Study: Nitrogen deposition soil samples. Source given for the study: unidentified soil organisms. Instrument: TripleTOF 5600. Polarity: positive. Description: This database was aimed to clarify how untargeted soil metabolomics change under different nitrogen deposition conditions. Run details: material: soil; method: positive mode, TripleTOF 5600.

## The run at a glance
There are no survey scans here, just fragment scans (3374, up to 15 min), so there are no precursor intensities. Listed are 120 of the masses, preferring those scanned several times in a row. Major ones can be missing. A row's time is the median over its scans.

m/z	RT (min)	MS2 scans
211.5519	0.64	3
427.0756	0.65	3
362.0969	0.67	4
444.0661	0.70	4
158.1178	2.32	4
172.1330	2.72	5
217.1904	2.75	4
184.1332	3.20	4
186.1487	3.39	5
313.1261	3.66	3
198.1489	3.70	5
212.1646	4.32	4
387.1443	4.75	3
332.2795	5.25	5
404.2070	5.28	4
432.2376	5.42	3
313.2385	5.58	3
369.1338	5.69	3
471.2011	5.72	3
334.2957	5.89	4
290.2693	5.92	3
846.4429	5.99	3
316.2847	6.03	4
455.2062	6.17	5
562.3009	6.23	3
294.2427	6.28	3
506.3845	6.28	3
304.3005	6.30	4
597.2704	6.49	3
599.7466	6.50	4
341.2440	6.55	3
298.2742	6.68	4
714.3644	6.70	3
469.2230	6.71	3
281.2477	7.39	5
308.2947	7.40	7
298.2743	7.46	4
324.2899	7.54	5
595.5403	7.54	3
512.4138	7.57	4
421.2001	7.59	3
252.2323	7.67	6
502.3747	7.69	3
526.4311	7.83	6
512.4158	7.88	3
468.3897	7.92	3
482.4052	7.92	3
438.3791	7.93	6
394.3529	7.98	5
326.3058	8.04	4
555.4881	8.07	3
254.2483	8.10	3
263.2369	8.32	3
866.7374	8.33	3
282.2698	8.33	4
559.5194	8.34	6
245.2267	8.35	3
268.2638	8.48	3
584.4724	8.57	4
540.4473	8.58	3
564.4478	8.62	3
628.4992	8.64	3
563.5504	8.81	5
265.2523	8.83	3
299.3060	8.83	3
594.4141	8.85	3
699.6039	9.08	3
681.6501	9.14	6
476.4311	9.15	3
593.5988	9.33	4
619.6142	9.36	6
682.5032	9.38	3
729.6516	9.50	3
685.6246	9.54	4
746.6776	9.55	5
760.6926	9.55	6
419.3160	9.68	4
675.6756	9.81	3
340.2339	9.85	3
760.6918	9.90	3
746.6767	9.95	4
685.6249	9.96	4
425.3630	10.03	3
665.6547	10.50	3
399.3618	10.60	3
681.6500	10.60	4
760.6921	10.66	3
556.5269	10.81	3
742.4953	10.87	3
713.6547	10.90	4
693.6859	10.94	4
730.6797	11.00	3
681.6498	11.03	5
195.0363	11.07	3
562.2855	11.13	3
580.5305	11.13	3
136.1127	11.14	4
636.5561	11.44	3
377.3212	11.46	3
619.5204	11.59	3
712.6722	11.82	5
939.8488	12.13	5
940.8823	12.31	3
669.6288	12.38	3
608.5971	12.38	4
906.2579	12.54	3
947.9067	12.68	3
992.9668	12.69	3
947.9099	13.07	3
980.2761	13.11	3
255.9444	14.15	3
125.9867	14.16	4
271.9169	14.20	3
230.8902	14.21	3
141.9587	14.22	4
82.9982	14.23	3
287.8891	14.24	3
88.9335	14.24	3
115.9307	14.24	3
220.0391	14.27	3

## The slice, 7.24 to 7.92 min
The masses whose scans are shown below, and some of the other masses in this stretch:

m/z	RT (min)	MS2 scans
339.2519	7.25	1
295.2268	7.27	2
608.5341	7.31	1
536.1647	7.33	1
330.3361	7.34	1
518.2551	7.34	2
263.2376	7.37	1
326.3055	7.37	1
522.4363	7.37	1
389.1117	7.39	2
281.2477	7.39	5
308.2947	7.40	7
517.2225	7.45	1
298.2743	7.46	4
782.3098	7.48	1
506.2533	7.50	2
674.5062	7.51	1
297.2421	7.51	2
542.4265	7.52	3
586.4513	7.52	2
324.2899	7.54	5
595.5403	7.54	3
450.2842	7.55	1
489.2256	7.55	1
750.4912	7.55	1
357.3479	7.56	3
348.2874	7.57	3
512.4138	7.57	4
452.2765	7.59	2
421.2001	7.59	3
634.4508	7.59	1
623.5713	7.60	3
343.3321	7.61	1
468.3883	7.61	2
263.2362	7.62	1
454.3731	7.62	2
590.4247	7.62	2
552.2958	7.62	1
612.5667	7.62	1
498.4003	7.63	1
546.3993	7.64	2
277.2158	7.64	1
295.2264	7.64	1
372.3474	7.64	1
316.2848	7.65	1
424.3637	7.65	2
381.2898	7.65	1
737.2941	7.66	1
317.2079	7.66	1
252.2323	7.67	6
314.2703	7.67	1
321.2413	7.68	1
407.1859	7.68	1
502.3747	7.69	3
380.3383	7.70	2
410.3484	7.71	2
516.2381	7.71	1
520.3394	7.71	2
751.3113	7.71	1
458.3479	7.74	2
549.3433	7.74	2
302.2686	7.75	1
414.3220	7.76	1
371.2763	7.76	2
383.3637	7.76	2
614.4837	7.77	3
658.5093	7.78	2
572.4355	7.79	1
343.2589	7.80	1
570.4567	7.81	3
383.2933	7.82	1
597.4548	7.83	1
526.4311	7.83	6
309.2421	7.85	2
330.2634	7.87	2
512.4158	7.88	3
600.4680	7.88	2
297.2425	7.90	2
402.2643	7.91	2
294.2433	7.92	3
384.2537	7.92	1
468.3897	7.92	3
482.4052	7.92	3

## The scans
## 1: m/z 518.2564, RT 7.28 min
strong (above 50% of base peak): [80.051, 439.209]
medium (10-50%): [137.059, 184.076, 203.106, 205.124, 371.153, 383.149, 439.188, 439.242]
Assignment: By mass alone: 80.051 C5H6N+.

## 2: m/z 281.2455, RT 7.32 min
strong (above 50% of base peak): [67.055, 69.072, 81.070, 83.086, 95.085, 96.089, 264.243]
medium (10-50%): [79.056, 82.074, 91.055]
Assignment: Best ion formula, uncertain: C18H33O2+. Some main peaks are unassigned, so the spectrum may be mixed.

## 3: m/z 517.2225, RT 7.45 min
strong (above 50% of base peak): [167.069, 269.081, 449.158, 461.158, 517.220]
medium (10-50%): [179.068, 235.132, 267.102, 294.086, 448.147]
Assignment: Precursor loses C4H8 to 461.158, C5H8 to 449.158.

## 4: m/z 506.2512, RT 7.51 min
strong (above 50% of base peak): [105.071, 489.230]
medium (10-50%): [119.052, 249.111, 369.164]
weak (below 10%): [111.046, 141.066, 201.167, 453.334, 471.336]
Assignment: Ion C30H36NO6+, likely [M+NH4]+ of C30H32O6; structure open. Confidence 0.84.
Assigned peaks:
- 489.230: C30H33O6+ (loss of NH3)
- 249.111: C14H17O4+
- 111.046: C6H7O2+
- 105.071: C8H9+
Chance of each structure for C30H32O6 [M+NH4]+:
- Cc1ccc(C2OCC(C3OC(c4ccc(C)cc4)OC4COC(c5ccc(C)cc5)OC43)O2)cc1, p=0.11
- none of these, p=0.89

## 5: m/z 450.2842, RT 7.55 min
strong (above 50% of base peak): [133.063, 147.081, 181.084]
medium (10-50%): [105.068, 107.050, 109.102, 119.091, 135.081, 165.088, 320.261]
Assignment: The ion is C25H40NO6+. Confidence 0.99. Likely class: Benzene and substituted derivatives.
Assigned peaks:
- 320.261: C20H34NO2+
- 181.084: C10H13O3+
- 147.081: C10H11O+
- 135.081: C9H11O+
- 109.102: C8H13+
- 107.050: C7H7O+

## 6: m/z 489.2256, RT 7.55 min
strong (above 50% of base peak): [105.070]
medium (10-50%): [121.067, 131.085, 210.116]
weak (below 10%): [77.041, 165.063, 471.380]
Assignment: Appears at about the same time as scan 4, and together they fit one molecule, C30H32O6, as [M+NH4]+ there and [M+H]+ here. The ion is then C30H33O6+.
Assigned peaks:
- 131.085: C10H11+
- 105.070: C8H9+

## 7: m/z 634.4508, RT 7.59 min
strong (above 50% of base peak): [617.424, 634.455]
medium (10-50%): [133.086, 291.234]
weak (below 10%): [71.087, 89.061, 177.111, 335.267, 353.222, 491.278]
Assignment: [M+NH4]+ of C33H60O10; best candidate, uncertain: Nonoxynol-9, CCCCCCCCCc1ccc(OCCOCCOCCOCCOCCOCCOCCOCCOCCO)cc1. Confidence 0.64. Likely class: Phenol ethers.
Assigned peaks:
- 634.455: precursor
- 617.424: C33H61O10+ (loss of NH3)
- 291.234: C19H31O2+
- 177.111: C8H17O4+
- 133.086: C6H13O3+
- 89.061: C4H9O2+
Chance of each structure for C33H60O10 [M+NH4]+:
- Nonoxynol-9, CCCCCCCCCc1ccc(OCCOCCOCCOCCOCCOCCOCCOCCOCCO)cc1, p=0.64
- CCCCCCC(C)(C)c1ccc(OCCOCCOCCOCCOCCOCCOCCOCCOCCO)cc1, p=0.07
- CCC(C)CCC(CC)c1ccc(OCCOCCOCCOCCOCCOCCOCCOCCOCCO)cc1, p=0.06
- CCC(C)CC(C)(CC)c1ccc(OCCOCCOCCOCCOCCOCCOCCOCCOCCO)cc1, p=0.04
- none of these, p=0.19

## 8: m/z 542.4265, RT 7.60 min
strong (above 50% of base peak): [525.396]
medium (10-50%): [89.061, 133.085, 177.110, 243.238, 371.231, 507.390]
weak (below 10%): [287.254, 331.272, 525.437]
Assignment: Ion C27H60NO9+, likely [M+NH4]+ of C27H56O9; structure open. Confidence 0.95. Likely class: Organooxygen compounds.
Assigned peaks:
- 525.396: C27H57O9+ (loss of NH3)
- 507.390: C27H55O8+ (loss of H2O + NH3)
- 371.231: C16H35O9+
- 133.085: C6H13O3+
- 89.061: C4H9O2+
Chance of each structure for C27H56O9 [M+NH4]+:
- CCCCCCCCCCCOCCOCCOCCOCCOCCOCCOCCOCCO, p=0.50
- none of these, p=0.50

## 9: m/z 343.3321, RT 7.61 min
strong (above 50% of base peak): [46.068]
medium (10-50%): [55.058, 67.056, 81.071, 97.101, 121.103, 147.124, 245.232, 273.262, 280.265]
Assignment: By mass alone: 97.101 C7H13+, 81.071 C6H9+.

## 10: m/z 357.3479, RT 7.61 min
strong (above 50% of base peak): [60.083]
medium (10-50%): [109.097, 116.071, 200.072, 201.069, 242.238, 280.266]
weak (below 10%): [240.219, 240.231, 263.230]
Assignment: Best ion formula, uncertain: C21H45N2O2+. The call may need more than this one scan.

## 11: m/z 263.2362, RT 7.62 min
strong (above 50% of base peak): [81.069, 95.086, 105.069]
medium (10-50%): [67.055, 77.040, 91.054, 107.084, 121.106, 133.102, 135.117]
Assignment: The ion is C18H31O+. Confidence 0.93. Likely class: Fatty Acyls. A better scan would help confirm this.
Assigned peaks:
- 135.117: C10H15+
- 133.102: C10H13+
- 105.069: C8H9+
- 95.086: C7H11+
- 91.054: C7H7+
- 81.069: C6H9+
- 77.040: C6H5+
- 67.055: C5H7+

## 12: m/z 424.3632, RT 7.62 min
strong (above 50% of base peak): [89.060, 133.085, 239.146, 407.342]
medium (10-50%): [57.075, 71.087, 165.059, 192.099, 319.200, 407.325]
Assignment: The ion is C22H50NO6+. A better scan would help confirm this.

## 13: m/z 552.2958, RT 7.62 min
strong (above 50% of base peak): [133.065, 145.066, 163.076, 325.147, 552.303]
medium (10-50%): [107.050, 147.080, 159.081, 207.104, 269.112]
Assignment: Best ion formula, uncertain: C32H42NO7+. Confidence 0.80.
Assigned peaks:
- 163.076: C10H11O2+
- 159.081: C11H11O+
- 147.080: C10H11O+
- 145.066: C10H9O+
- 133.065: C9H9O+
- 107.050: C7H7O+

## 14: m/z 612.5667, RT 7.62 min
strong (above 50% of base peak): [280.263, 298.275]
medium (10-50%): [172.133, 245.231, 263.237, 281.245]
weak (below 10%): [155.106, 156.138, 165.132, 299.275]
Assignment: The ion is C36H74N3O4+. Another ion of the same compound would help confirm this. Confidence 0.95.
Assigned peaks:
- 299.275: C22H35+
- 298.275: C18H36NO2+
- 280.263: C18H34NO+
- 263.237: C18H31O+
- 172.133: C9H18NO2+
- 156.138: C9H18NO+
- 155.106: C9H15O2+

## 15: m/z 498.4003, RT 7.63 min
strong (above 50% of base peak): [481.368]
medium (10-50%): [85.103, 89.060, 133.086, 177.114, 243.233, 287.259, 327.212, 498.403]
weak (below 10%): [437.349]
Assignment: The ion is C25H56NO8+.

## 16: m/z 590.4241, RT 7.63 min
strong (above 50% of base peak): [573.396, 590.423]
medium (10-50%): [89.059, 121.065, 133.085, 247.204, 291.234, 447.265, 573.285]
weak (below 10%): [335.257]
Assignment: [M+NH4]+ of C31H56O9; a weak lead is CCCCCCCCCc1ccc(OCCOCCOCCOCCOCCOCCOCCOCCO)cc1 or something close to it. Confidence 0.52.
Assigned peaks:
- 590.423: precursor
- 573.396: C31H57O9+ (loss of NH3)
- 291.234: C19H31O2+
- 247.204: C17H27O+
- 121.065: C8H9O+
Chance of each structure for C31H56O9 [M+NH4]+:
- CCCCCCCCCc1ccc(OCCOCCOCCOCCOCCOCCOCCOCCO)cc1, p=0.43
- CCCCCCC(C)(C)c1ccc(OCCOCCOCCOCCOCCOCCOCCOCCO)cc1, p=0.11
- CCCCC(CCCC)c1ccc(OCCOCCOCCOCCOCCOCCOCCOCCO)cc1, p=0.04
- CCC(C)CCC(CC)c1ccc(OCCOCCOCCOCCOCCOCCOCCOCCO)cc1, p=0.04
- none of these, p=0.38

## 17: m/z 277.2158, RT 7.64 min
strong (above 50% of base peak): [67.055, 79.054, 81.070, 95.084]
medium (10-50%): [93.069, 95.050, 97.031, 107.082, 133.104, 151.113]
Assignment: The ion is C18H29O2+. Confidence 1.00.
Assigned peaks:
- 151.113: C10H15O+
- 95.050: C6H7O+
- 93.069: C7H9+
- 81.070: C6H9+
- 79.054: C6H7+
- 67.055: C5H7+

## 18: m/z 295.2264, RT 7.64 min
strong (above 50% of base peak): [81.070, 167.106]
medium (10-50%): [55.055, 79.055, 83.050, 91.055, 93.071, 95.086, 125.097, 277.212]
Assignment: Ion C18H31O3+, likely [M+H]+ of C18H30O3; structure open. Confidence 0.94.
Assigned peaks:
- 167.106: C10H15O2+
- 125.097: C8H13O+
- 95.086: C7H11+
- 93.071: C7H9+
- 91.055: C7H7+
- 83.050: C5H7O+
- 81.070: C6H9+
- 79.055: C6H7+
- 55.055: C4H7+

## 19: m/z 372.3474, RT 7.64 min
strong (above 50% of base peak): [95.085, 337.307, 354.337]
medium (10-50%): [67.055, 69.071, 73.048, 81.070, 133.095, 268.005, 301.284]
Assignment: The ion is C22H46NO3+. Confidence 0.95.
Assigned peaks:
- 354.337: C22H44NO2+ (loss of H2O)
- 337.307: C22H41O2+ (loss of H2O + NH3)
- 95.085: C7H11+
- 81.070: C6H9+
- 69.071: C5H9+
- 67.055: C5H7+

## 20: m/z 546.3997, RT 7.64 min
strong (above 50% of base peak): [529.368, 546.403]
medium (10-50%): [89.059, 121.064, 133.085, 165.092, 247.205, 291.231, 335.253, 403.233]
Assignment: Ion C29H56NO8+, likely [M+NH4]+ of C29H52O8; structure open. Confidence 0.97. Likely class: Benzene and substituted derivatives.
Assigned peaks:
- 546.403: precursor
- 403.233: C20H35O8+
- 291.231: C19H31O2+
- 247.205: C17H27O+
- 165.092: C10H13O2+
- 121.064: C8H9O+
Chance of each structure for C29H52O8 [M+NH4]+:
- CCCCCCC(C)(C)c1ccc(OCCOCCOCCOCCOCCOCCOCCO)cc1, p=0.31
- CCCCCCCCCc1ccc(OCCOCCOCCOCCOCCOCCOCCO)cc1, p=0.15
- CCC(C)CCC(CC)c1ccc(OCCOCCOCCOCCOCCOCCOCCO)cc1, p=0.05
- CC(C)CCCCCCc1ccc(OCCOCCOCCOCCOCCOCCOCCO)cc1, p=0.04
- none of these, p=0.45

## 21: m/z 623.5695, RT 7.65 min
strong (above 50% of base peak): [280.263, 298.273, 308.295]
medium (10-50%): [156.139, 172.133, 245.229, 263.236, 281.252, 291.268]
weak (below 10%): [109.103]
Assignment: By mass alone: 109.103 C8H13+.

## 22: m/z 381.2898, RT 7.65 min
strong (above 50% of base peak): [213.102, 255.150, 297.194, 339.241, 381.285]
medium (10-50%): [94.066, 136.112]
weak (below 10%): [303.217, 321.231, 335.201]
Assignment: Precursor loses C3H6 to 339.241. Ranked ion formulas (unconfirmed): C25H37N2O+ 0.76. Top candidate: [M+H]+ of C25H36N2O. Assuming C25H37N2O+: fragment formulas: 339.241 C22H31N2O+, 321.231 C22H29N2+, 297.194 C19H25N2O+, 255.150 C16H19N2O+, 213.102 C13H13N2O+, 136.112 C9H14N+, 94.066 C6H8N+.

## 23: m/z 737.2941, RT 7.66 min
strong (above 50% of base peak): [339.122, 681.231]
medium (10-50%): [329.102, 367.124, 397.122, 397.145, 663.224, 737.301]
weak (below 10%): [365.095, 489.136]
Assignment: Precursor loses C4H8 to 681.231. Ranked ion formulas (unconfirmed): C39H49N2O8S2+ 0.26.

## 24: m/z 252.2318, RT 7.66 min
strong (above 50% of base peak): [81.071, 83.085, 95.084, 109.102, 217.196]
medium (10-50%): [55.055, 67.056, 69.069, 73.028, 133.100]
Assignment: Best ion formula, uncertain: C16H30NO+. Confidence 0.80.
Assigned peaks:
- 217.196: C16H25+ (loss of H2O + NH3)
- 133.100: C10H13+
- 109.102: C8H13+
- 95.084: C7H11+
- 83.085: C6H11+
- 81.071: C6H9+
- 69.069: C5H9+
- 55.055: C4H7+

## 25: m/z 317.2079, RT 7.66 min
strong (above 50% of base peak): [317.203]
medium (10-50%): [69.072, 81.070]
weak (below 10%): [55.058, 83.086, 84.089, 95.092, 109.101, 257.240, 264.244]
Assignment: Comes out with scan 18, and the two masses fit one molecule, C18H30O3, as [M+H]+ there and [M+Na]+ here. From this scan alone: By mass alone: 109.101 C8H13+, 83.086 C6H11+, 81.070 C6H9+.

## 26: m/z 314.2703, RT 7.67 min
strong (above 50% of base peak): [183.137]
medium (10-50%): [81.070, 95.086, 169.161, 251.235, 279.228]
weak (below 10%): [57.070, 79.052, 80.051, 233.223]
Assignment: Ion C18H36NO3+, likely [M+NH4]+ of C18H32O3; structure open. Confidence 0.88. Likely class: Fatty Acyls. A better scan would help confirm this.
Assigned peaks:
- 251.235: C17H31O+ (loss of CH5NO2)
- 183.137: C11H19O2+
- 95.086: C7H11+
- 81.070: C6H9+
- 57.070: C4H9+

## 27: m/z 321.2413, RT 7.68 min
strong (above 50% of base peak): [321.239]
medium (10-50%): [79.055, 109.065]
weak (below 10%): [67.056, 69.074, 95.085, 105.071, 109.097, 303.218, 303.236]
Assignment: The ion is C20H33O3+. Confidence 0.97.
Assigned peaks:
- 321.239: precursor
- 109.065: C7H9O+
- 105.071: C8H9+
- 95.085: C7H11+
- 79.055: C6H7+
Chance of each structure for C20H32O3 [M+H]+:
- C=C1CCC(C(C)C)C2C1C1OC2C2(C)CCC(O)C(C)C1O2, p=0.12
- none of these, p=0.88

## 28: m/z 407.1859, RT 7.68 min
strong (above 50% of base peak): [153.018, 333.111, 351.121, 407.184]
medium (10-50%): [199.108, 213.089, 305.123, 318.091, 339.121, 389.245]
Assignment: Ion C25H27O5+, likely [M+H]+ of C25H26O5; structure open. Confidence 0.89. Likely class: Flavonoids.
Assigned peaks:
- 407.184: precursor
- 351.121: C21H19O5+ (loss of C4H8)
- 339.121: C20H19O5+ (loss of C5H8)
- 333.111: C21H17O4+ (loss of C4H10O)
- 213.089: C14H13O2+
- 153.018: C7H5O4+
Chance of each structure for C25H26O5 [M+H]+:
- Sigmoidin E, CC(C)=CCc1cc(C2CC(=O)c3c(O)cc(O)cc3O2)cc2c1OC(C)(C)C=C2, p=0.46
- none of these, p=0.54

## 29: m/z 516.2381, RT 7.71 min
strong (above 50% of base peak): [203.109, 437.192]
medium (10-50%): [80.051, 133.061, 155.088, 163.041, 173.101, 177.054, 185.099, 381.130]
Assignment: By mass alone: 80.051 C5H6N+.

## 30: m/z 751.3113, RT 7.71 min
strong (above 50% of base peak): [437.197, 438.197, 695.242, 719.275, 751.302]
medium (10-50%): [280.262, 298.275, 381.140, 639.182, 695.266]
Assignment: Not annotated.

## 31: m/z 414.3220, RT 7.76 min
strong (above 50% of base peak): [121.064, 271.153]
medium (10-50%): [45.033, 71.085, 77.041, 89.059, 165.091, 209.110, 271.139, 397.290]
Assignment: Ion C23H44NO5+, likely [M+NH4]+ of C23H40O5; structure open. Confidence 0.99.
Assigned peaks:
- 271.153: C14H23O5+
- 165.091: C10H13O2+
- 121.064: C8H9O+
- 71.085: C5H11+
- 45.033: C2H5O+
Chance of each structure for C23H40O5 [M+NH4]+:
- CCCCCCC(C)(C)c1ccc(OCCOCCOCCOCCO)cc1, p=0.34
- nonoxynol 4, CCCCCCCCCc1ccc(OCCOCCOCCOCCO)cc1, p=0.06
- none of these, p=0.60

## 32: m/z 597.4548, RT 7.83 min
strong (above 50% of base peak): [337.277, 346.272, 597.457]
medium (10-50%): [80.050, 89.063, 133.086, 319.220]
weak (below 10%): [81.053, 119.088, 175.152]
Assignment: The ion is C31H65O10+. Another ion of the same compound would help confirm this.

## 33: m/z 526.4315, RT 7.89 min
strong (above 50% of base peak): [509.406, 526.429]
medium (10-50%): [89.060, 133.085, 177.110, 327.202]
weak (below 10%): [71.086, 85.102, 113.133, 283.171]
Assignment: Ion C27H60NO8+, likely [M+NH4]+ of C27H56O8; structure open. Confidence 0.97. Likely class: Organooxygen compounds.
Assigned peaks:
- 526.429: precursor
- 509.406: C27H57O8+ (loss of NH3)
- 327.202: C14H31O8+
- 113.133: C8H17+
- 85.102: C6H13+
- 71.086: C5H11+
Chance of each structure for C27H56O8 [M+NH4]+:
- CCCCCCCCCCCCCOCCOCCOCCOCCOCCOCCOCCO, p=0.32
- CC(C)CCCCCCCCCCOCCOCCOCCOCCOCCOCCOCCO, p=0.08
- none of these, p=0.60

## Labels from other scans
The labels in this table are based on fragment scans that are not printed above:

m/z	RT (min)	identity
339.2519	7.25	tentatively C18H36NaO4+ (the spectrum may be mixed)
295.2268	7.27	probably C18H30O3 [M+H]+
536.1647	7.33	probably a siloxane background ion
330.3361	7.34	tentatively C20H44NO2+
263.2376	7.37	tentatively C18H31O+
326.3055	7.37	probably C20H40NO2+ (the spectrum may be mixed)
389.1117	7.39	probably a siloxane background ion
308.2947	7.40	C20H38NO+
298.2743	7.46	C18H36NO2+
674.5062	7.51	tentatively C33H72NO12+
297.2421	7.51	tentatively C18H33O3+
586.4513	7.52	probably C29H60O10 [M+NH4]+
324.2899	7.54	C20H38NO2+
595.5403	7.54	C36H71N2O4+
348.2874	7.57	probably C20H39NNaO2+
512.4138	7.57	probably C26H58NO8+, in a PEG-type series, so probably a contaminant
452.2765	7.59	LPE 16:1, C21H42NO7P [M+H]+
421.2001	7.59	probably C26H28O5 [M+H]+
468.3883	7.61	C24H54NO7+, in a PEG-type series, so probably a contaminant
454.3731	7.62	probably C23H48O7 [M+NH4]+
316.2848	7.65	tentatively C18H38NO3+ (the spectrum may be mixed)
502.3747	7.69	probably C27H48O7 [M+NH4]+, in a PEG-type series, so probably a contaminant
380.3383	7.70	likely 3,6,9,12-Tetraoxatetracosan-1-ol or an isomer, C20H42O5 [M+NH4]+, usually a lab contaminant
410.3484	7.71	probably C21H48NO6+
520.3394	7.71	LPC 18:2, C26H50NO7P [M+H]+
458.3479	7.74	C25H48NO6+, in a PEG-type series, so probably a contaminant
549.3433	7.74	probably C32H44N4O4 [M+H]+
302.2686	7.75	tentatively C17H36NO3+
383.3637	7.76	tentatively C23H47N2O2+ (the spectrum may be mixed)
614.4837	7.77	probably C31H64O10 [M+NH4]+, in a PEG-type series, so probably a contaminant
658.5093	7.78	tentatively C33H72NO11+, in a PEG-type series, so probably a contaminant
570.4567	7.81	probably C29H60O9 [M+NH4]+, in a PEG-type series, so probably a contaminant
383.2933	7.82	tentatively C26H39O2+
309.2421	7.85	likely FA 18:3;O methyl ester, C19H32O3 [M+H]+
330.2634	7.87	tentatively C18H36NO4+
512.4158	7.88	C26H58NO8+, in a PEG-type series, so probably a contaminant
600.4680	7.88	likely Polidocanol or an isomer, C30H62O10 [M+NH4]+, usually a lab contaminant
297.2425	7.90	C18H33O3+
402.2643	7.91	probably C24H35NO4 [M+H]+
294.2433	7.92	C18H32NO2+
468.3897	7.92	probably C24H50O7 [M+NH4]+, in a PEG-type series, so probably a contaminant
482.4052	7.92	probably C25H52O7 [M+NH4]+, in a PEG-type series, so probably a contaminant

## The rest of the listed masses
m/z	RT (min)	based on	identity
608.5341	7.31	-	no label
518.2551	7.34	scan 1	no label
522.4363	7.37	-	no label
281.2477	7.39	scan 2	tentatively C18H33O2+ (the spectrum may be mixed)
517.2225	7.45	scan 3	no label
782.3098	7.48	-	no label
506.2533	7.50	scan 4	probably C30H32O6 [M+NH4]+
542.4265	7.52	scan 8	probably C27H56O9 [M+NH4]+
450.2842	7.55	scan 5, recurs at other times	C25H40NO6+ (perhaps background, or a peak's tail)
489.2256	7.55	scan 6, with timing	probably [M+H]+ of the molecule that gives 506.2533 (C30H32O6)
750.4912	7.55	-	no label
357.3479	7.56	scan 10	tentatively C21H45N2O2+
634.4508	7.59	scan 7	tentatively Nonoxynol-9, C33H60O10 [M+NH4]+, usually a lab contaminant
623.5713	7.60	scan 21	no label
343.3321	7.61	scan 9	no label
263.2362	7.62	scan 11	probably C18H31O+
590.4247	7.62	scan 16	tentatively CCCCCCCCCc1ccc(OCCOCCOCCOCCOCCOCCOCCOCCO)cc1 or an isomer, C31H56O9 [M+NH4]+, usually a lab contaminant
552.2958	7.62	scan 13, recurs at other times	tentatively C32H42NO7+ (perhaps background, or a peak's tail)
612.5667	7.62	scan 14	probably C36H74N3O4+
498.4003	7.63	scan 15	probably C25H56NO8+
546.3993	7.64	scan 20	probably C29H52O8 [M+NH4]+, in a PEG-type series, so probably a contaminant
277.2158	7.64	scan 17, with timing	probably [M+H-H2O]+ of the molecule that gives 295.2264 (C18H30O3)
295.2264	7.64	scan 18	probably C18H30O3 [M+H]+
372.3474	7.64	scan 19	C22H46NO3+
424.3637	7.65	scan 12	probably C22H50NO6+, in a PEG-type series, so probably a contaminant
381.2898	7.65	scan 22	no label
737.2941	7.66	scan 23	no label
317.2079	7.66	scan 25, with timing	probably [M+Na]+ of the molecule that gives 295.2264 (C18H30O3)
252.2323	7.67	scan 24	tentatively C16H30NO+
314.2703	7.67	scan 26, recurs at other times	probably C18H32O3 [M+NH4]+ (perhaps background, or a peak's tail)
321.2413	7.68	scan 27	C20H33O3+
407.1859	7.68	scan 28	probably C25H26O5 [M+H]+
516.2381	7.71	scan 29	no label
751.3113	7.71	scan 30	no label
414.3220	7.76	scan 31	probably C23H40O5 [M+NH4]+
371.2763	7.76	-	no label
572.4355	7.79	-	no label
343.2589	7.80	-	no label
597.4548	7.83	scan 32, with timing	probably [M+H]+ of the molecule that gives 614.4837 (C31H64O10), in a PEG-type series, so probably a contaminant
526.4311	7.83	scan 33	probably C27H56O8 [M+NH4]+, in a PEG-type series, so probably a contaminant
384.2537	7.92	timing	probably [M+H-H2O]+ of the molecule that gives 402.2643 (C24H35NO4)

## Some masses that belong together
- At 7.50 min, 2 masses probably come from one molecule, C30H32O6: 506.2533 [M+NH4]+ and 489.2256 [M+H]+.
- At 7.64 min, 3 masses probably come from one molecule, C18H30O3: 295.2264 [M+H]+, 317.2079 [M+Na]+ and 277.2158 [M+H-H2O]+.
- At 7.77 min, 2 masses probably come from one molecule, C31H64O10, in a PEG-type series, so probably a contaminant: 614.4837 [M+NH4]+ and 597.4548 [M+H]+.
- At 7.91 min, 2 masses probably come from one molecule, C24H35NO4: 402.2643 [M+H]+ and 384.2537 [M+H-H2O]+.